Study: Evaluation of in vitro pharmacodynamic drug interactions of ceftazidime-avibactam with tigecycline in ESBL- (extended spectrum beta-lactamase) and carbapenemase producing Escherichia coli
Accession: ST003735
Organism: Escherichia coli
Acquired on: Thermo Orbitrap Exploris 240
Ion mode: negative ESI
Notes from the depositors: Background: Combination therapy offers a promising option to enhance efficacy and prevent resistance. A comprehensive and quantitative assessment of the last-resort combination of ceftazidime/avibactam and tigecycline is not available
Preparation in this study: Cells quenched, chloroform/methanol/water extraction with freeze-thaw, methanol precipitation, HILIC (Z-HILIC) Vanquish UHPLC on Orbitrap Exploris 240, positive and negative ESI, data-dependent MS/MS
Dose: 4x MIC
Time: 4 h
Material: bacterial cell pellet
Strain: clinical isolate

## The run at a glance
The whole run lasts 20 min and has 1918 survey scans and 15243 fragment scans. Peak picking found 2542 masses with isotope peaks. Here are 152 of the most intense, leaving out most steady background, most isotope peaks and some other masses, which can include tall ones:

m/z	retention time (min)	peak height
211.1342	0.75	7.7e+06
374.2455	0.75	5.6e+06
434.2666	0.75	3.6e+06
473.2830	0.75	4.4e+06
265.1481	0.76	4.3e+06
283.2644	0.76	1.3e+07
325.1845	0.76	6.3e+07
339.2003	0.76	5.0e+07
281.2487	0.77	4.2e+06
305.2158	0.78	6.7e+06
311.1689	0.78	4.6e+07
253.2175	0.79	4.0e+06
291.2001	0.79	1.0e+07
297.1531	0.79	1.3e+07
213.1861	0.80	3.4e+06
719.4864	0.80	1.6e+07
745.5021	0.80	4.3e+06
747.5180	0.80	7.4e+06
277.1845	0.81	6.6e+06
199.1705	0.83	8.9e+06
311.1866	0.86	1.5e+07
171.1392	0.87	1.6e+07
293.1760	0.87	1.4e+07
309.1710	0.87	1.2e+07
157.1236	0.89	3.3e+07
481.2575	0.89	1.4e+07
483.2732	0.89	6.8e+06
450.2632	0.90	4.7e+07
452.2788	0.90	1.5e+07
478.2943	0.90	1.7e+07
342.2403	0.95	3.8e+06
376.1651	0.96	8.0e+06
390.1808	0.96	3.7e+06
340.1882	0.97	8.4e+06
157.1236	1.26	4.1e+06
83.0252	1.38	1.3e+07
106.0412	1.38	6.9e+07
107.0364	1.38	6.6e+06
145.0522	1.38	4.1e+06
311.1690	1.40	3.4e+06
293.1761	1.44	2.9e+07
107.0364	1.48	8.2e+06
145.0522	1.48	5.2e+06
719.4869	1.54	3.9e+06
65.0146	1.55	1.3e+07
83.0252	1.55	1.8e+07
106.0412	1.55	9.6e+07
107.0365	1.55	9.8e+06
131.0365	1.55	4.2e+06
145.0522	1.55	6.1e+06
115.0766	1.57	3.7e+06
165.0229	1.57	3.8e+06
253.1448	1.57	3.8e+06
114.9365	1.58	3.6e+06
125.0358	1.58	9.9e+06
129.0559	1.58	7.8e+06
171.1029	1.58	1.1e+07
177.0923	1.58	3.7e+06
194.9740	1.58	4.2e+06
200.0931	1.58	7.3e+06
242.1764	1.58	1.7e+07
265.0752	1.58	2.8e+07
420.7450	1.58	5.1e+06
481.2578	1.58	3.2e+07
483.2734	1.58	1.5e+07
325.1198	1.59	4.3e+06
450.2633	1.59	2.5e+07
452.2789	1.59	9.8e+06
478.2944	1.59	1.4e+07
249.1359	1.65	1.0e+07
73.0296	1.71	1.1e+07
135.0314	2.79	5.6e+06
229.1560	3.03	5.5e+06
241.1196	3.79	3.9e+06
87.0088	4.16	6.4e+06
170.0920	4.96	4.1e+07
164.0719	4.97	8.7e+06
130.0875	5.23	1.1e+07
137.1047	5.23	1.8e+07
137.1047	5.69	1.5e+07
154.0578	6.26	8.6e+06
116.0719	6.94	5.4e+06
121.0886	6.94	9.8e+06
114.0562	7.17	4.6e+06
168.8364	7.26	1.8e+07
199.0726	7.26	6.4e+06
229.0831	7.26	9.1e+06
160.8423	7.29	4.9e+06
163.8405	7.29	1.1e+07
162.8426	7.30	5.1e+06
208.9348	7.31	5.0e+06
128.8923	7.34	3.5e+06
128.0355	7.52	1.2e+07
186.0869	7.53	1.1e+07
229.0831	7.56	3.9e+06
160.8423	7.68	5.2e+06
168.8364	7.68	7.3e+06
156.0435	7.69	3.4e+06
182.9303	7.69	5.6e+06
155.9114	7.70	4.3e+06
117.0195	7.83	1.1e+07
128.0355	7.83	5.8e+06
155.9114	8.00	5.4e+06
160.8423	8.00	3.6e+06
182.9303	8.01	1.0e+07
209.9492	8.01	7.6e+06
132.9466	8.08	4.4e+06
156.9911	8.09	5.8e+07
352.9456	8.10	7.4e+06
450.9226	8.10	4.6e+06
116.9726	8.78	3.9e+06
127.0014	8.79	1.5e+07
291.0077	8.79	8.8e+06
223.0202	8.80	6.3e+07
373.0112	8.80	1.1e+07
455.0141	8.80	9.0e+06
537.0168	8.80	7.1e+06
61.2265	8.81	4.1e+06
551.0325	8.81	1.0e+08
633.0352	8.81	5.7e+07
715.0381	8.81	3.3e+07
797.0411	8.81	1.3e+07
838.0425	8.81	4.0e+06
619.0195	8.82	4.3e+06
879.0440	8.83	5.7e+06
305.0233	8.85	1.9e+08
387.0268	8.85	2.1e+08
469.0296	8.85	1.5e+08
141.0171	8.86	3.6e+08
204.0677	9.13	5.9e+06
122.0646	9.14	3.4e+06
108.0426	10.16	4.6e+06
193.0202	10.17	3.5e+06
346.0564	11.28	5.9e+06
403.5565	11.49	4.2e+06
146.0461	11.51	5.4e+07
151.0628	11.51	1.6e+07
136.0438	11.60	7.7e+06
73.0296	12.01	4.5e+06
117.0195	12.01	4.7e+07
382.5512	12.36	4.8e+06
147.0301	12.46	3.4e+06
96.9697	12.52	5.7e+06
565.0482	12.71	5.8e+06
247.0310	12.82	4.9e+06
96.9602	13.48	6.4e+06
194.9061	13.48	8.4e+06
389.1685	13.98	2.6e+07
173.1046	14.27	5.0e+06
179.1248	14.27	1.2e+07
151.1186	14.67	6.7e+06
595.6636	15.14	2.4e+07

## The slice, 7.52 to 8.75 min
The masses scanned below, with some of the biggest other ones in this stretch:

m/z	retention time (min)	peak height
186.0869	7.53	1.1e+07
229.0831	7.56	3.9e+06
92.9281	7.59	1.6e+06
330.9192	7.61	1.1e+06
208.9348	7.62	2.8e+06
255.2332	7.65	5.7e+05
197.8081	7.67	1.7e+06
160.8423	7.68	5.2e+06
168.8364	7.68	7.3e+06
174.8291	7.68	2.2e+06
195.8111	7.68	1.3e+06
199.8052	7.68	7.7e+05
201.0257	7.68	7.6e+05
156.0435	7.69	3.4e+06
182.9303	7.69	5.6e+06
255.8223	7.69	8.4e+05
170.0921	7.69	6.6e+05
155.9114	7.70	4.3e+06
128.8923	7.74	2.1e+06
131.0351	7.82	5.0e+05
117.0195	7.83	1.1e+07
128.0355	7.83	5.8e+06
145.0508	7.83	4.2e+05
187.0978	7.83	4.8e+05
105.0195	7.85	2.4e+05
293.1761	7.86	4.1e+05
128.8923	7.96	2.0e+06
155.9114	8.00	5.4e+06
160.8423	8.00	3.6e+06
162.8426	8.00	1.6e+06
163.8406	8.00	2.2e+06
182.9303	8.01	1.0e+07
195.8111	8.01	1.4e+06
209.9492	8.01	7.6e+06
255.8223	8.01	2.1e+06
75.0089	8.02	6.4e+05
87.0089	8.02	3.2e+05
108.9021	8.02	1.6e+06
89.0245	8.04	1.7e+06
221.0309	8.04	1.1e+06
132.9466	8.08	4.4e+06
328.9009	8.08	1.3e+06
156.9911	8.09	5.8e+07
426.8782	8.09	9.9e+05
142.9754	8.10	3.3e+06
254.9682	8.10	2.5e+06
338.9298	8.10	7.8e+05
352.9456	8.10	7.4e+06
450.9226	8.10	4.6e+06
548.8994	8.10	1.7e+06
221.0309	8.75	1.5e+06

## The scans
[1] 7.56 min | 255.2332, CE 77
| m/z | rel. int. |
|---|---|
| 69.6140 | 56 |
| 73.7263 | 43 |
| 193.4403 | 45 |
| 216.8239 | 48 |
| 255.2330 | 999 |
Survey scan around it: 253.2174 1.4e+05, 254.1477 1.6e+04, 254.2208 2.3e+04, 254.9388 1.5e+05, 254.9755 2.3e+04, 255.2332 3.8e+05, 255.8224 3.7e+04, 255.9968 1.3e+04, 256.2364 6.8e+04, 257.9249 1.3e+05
Ion formula probably C16H31O2-. A better scan would help confirm this.

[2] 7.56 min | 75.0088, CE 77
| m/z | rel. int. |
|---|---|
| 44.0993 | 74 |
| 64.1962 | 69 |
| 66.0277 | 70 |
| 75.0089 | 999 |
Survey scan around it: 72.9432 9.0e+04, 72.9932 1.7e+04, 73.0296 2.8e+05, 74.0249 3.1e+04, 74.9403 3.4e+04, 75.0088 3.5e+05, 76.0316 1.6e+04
Ion formula C2H3O3-; adduct and structure open. Possibly formed in the source.

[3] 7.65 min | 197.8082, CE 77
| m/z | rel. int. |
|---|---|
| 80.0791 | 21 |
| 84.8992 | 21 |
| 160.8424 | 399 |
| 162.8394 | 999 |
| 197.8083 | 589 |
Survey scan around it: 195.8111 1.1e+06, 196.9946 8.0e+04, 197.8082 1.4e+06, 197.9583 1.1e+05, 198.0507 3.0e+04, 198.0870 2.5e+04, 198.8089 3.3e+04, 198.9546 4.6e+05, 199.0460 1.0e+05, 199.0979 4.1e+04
Reads as inorganic or metal-containing ion. Estimated probability 0.65.

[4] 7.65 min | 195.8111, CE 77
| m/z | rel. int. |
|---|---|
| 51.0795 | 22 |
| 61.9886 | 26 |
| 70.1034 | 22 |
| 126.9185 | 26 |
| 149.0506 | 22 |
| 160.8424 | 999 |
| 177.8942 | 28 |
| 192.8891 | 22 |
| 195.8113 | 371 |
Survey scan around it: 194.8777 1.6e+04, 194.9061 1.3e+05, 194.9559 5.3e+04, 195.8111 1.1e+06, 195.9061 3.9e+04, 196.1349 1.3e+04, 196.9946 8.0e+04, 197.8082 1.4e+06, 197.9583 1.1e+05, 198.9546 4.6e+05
Reads as inorganic or metal-containing ion. Estimated probability 0.65.

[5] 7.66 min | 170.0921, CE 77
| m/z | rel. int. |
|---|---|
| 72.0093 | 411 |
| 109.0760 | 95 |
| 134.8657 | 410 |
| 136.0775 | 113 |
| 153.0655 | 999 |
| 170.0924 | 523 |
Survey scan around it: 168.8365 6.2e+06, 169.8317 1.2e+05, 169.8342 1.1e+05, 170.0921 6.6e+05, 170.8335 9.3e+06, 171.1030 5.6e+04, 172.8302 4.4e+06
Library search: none. Formula: undetermined. Mass differences fit NH3 to 153.0655.

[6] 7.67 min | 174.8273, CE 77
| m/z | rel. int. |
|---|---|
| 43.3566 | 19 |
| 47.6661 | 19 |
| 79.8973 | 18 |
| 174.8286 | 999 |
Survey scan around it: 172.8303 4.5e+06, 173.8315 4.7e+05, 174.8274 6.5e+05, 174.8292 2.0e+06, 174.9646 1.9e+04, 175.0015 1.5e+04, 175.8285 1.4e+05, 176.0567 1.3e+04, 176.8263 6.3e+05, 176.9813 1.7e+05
Reads as inorganic or metal-containing ion. A better scan would help confirm this. Estimated probability 0.78.

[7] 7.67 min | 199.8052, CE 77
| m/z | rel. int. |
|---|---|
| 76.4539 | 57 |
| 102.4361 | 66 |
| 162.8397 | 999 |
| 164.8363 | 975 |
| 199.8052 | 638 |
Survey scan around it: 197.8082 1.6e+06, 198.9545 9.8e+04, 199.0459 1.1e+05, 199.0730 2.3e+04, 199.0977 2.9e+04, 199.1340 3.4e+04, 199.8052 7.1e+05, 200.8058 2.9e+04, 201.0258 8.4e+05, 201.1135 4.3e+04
Reads as inorganic or metal-containing ion. A better scan would help confirm this. Estimated probability 0.78.

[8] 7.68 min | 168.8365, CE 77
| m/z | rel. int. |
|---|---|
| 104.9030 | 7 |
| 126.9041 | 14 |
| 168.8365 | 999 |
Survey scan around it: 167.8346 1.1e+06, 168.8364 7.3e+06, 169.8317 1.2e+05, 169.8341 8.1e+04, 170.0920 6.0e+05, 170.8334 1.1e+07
Reads as inorganic or metal-containing ion. A better scan would help confirm this. Estimated probability 0.75.

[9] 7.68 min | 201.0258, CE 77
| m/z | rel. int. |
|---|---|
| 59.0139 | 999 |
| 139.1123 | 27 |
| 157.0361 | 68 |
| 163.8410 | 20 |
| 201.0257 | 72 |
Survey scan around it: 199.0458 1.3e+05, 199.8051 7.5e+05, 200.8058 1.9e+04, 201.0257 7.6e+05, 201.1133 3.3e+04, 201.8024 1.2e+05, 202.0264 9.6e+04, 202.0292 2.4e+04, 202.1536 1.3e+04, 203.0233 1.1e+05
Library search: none. Ranked ion formulas (unconfirmed): C5H13O4S2-, score 0.13.

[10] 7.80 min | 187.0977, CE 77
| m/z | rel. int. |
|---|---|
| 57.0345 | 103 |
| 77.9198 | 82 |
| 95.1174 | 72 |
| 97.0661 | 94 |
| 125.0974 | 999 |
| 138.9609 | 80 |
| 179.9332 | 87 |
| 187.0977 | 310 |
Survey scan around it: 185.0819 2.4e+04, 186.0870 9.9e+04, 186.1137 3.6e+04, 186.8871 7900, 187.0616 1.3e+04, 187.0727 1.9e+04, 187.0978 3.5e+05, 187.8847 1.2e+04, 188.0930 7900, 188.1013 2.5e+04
Likely Azelaic acid, O=C(O)CCCCCCCC(=O)O (C9H16O4, [M-H]-). Estimated probability 0.88. Likely class: Fatty Acyls.
Peak assignments:
57.0345 C3H5O-
97.0661 C6H9O- (C3H6O3 lost)
125.0974 C8H13O- (CH2O3 lost)
187.0977 precursor
Structure candidates for C9H16O4 [M-H]-, most likely first:
Azelaic acid, O=C(O)CCCCCCCC(=O)O (88%)
not listed (12%)

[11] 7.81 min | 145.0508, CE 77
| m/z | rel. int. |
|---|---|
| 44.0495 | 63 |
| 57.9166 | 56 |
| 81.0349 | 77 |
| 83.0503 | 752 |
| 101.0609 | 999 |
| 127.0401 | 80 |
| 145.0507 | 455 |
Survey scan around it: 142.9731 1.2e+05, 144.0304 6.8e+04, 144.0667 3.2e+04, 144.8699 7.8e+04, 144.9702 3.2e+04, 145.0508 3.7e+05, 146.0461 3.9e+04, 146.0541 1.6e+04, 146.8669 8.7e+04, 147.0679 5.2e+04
Ion formula C6H9O4-; adduct and structure open. Estimated probability 1.00. Likely class: Fatty Acyls.
Peak assignments:
81.0349 C5H5O- (CH2O2 + H2O lost)
83.0503 C5H7O- (CH2O3 lost)
101.0609 C5H9O2- (CO2 lost)
127.0401 C6H7O3- (H2O lost)
145.0507 precursor

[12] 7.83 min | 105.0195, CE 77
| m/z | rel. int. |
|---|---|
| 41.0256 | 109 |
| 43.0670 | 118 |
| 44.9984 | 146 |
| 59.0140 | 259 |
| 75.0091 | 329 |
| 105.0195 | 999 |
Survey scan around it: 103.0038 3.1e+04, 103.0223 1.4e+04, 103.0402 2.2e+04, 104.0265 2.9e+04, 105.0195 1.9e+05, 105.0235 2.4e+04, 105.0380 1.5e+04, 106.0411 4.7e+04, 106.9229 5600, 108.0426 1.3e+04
Ion formula C3H5O4-; adduct and structure open. Estimated probability 1.00.
Peak assignments:
44.9984 CHO2- (C2H4O2 lost)
59.0140 C2H3O2- (CH2O2 lost)
75.0091 C2H3O3- (CH2O lost)
105.0195 precursor

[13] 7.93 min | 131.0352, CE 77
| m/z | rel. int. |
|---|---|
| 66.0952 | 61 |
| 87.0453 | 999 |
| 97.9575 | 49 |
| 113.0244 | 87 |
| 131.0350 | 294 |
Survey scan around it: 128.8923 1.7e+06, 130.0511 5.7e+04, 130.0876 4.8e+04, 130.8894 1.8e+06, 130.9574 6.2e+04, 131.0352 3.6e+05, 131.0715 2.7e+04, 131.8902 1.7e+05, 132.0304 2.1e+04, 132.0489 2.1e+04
C5H7O4-; most likely C5H8O4 as [M-H]-. No structure assigned. Estimated probability 0.98.
Peak assignments:
87.0453 C4H7O2- (CO2 lost)
113.0244 C5H5O3- (H2O lost)
131.0350 precursor
Structure candidates for C5H8O4 [M-H]-, most likely first:
Glutaric acid, O=C(O)CCCC(=O)O (36%)
2-hydroxy-2-methyl-3-oxobutanoic acid, CC(=O)C(C)(O)C(=O)O (7%)
not listed (57%)

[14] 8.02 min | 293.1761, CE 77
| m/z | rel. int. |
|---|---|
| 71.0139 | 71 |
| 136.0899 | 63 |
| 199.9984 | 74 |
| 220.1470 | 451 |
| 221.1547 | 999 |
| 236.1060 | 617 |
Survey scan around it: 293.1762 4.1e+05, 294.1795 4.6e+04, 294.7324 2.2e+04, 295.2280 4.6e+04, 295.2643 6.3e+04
Ion formula C17H25O4-; adduct and structure open. Estimated probability 1.00.
Peak assignments:
71.0139 C3H3O2-
220.1470 C14H20O2-•
221.1547 C14H21O2- (C3H4O2 lost)
236.1060 C13H16O4-•

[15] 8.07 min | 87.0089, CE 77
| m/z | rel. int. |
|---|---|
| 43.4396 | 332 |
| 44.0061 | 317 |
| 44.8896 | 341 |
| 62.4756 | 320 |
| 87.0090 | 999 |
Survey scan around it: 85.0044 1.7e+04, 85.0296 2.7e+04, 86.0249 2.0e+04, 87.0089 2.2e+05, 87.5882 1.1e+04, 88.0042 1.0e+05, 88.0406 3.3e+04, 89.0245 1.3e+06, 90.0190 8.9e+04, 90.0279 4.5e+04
Ion formula probably C3H3O3-. A better scan would help confirm this. Much of the strong signal is not assigned to this ion.

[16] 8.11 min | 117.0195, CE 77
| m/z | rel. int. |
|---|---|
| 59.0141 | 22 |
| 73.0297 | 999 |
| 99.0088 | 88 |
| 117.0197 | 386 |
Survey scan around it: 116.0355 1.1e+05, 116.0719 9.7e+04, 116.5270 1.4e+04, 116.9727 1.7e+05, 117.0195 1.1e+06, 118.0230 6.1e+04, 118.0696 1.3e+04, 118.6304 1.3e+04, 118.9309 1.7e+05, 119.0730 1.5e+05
Likely Succinic acid, O=C(O)CCC(=O)O (C4H6O4, [M-H]-). Estimated probability 0.78.
Peak assignments:
73.0297 C3H5O2- (CO2 lost)
99.0088 C4H3O3- (H2O lost)
117.0197 precursor
Structure candidates for C4H6O4 [M-H]-, most likely first:
Succinic acid, O=C(O)CCC(=O)O (78%)
not listed (22%)

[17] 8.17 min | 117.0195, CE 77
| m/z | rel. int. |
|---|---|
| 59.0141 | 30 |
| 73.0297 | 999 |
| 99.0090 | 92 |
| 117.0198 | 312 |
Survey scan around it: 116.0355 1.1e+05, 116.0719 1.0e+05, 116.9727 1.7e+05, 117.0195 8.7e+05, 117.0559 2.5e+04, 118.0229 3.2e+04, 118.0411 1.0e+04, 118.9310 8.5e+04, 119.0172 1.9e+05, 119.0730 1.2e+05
Likely Succinic acid, O=C(O)CCC(=O)O (C4H6O4, [M-H]-). Estimated probability 0.78.
Peak assignments:
73.0297 C3H5O2- (CO2 lost)
99.0090 C4H3O3- (H2O lost)
117.0198 precursor
Structure candidates for C4H6O4 [M-H]-, most likely first:
Succinic acid, O=C(O)CCC(=O)O (78%)
not listed (22%)

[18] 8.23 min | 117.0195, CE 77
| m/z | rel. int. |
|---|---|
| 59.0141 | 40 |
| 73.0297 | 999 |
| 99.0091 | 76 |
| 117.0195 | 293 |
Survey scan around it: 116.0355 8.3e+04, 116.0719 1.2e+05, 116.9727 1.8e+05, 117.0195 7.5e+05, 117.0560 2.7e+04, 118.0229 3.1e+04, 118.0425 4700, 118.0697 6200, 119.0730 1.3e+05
Likely Succinic acid, O=C(O)CCC(=O)O (C4H6O4, [M-H]-). Estimated probability 0.78.
Peak assignments:
59.0141 C2H3O2- acetate or sugar cross-ring ion
73.0297 C3H5O2- (CO2 lost)
99.0091 C4H3O3- (H2O lost)
117.0195 precursor
Structure candidates for C4H6O4 [M-H]-, most likely first:
Succinic acid, O=C(O)CCC(=O)O (78%)
not listed (22%)

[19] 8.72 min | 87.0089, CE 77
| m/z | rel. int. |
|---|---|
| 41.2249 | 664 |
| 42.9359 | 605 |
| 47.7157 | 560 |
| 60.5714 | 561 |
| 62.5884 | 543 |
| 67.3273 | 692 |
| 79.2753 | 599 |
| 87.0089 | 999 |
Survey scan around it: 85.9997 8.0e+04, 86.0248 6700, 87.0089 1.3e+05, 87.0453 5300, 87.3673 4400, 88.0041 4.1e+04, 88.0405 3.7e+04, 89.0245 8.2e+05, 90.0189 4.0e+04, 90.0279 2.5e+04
Ion formula C3H3O3-; adduct and structure open. A better scan would help confirm this. Much of the strong signal is not assigned to this ion.

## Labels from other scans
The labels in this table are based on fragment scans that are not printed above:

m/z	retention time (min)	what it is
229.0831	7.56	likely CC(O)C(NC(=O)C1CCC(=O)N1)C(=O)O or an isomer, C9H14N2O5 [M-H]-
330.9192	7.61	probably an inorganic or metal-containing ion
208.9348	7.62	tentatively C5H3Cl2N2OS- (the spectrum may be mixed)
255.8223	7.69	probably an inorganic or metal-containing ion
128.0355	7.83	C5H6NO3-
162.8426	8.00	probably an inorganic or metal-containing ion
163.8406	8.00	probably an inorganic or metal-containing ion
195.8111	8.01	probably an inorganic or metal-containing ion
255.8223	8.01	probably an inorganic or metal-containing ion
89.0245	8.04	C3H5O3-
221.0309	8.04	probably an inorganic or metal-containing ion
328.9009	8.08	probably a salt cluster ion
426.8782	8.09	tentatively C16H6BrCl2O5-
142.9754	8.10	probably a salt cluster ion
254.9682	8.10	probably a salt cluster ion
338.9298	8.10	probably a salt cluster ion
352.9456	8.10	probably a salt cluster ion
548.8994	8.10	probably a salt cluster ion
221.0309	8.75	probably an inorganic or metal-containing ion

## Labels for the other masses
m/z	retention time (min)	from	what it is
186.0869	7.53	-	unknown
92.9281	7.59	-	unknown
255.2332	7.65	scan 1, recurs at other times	tentatively C16H31O2- (perhaps background, or a peak's tail)
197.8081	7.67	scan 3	probably an inorganic or metal-containing ion
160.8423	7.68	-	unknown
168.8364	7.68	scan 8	probably an inorganic or metal-containing ion
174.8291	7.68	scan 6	probably an inorganic or metal-containing ion
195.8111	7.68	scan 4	probably an inorganic or metal-containing ion
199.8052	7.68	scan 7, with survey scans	probably an isotope peak of 197.8081
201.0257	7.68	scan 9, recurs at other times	unknown (perhaps background, or a peak's tail)
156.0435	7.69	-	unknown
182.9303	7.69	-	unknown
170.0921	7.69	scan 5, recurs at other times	unknown (perhaps background, or a peak's tail)
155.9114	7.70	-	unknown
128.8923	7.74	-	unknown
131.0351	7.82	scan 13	probably C5H8O4 [M-H]-
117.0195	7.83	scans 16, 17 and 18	likely Succinic acid, C4H6O4 [M-H]-
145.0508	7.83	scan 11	C6H9O4-
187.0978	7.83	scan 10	likely Azelaic acid, C9H16O4 [M-H]-
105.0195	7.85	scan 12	C3H5O4-
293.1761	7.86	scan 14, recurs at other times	C17H25O4- (perhaps background, or a peak's tail)
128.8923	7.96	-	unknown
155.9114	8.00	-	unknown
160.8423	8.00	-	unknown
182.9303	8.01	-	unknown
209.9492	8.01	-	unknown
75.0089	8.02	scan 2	probably C2H3O3-
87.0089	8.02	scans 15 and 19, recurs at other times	tentatively C3H3O3- (the spectrum may be mixed) (perhaps background, or a peak's tail)
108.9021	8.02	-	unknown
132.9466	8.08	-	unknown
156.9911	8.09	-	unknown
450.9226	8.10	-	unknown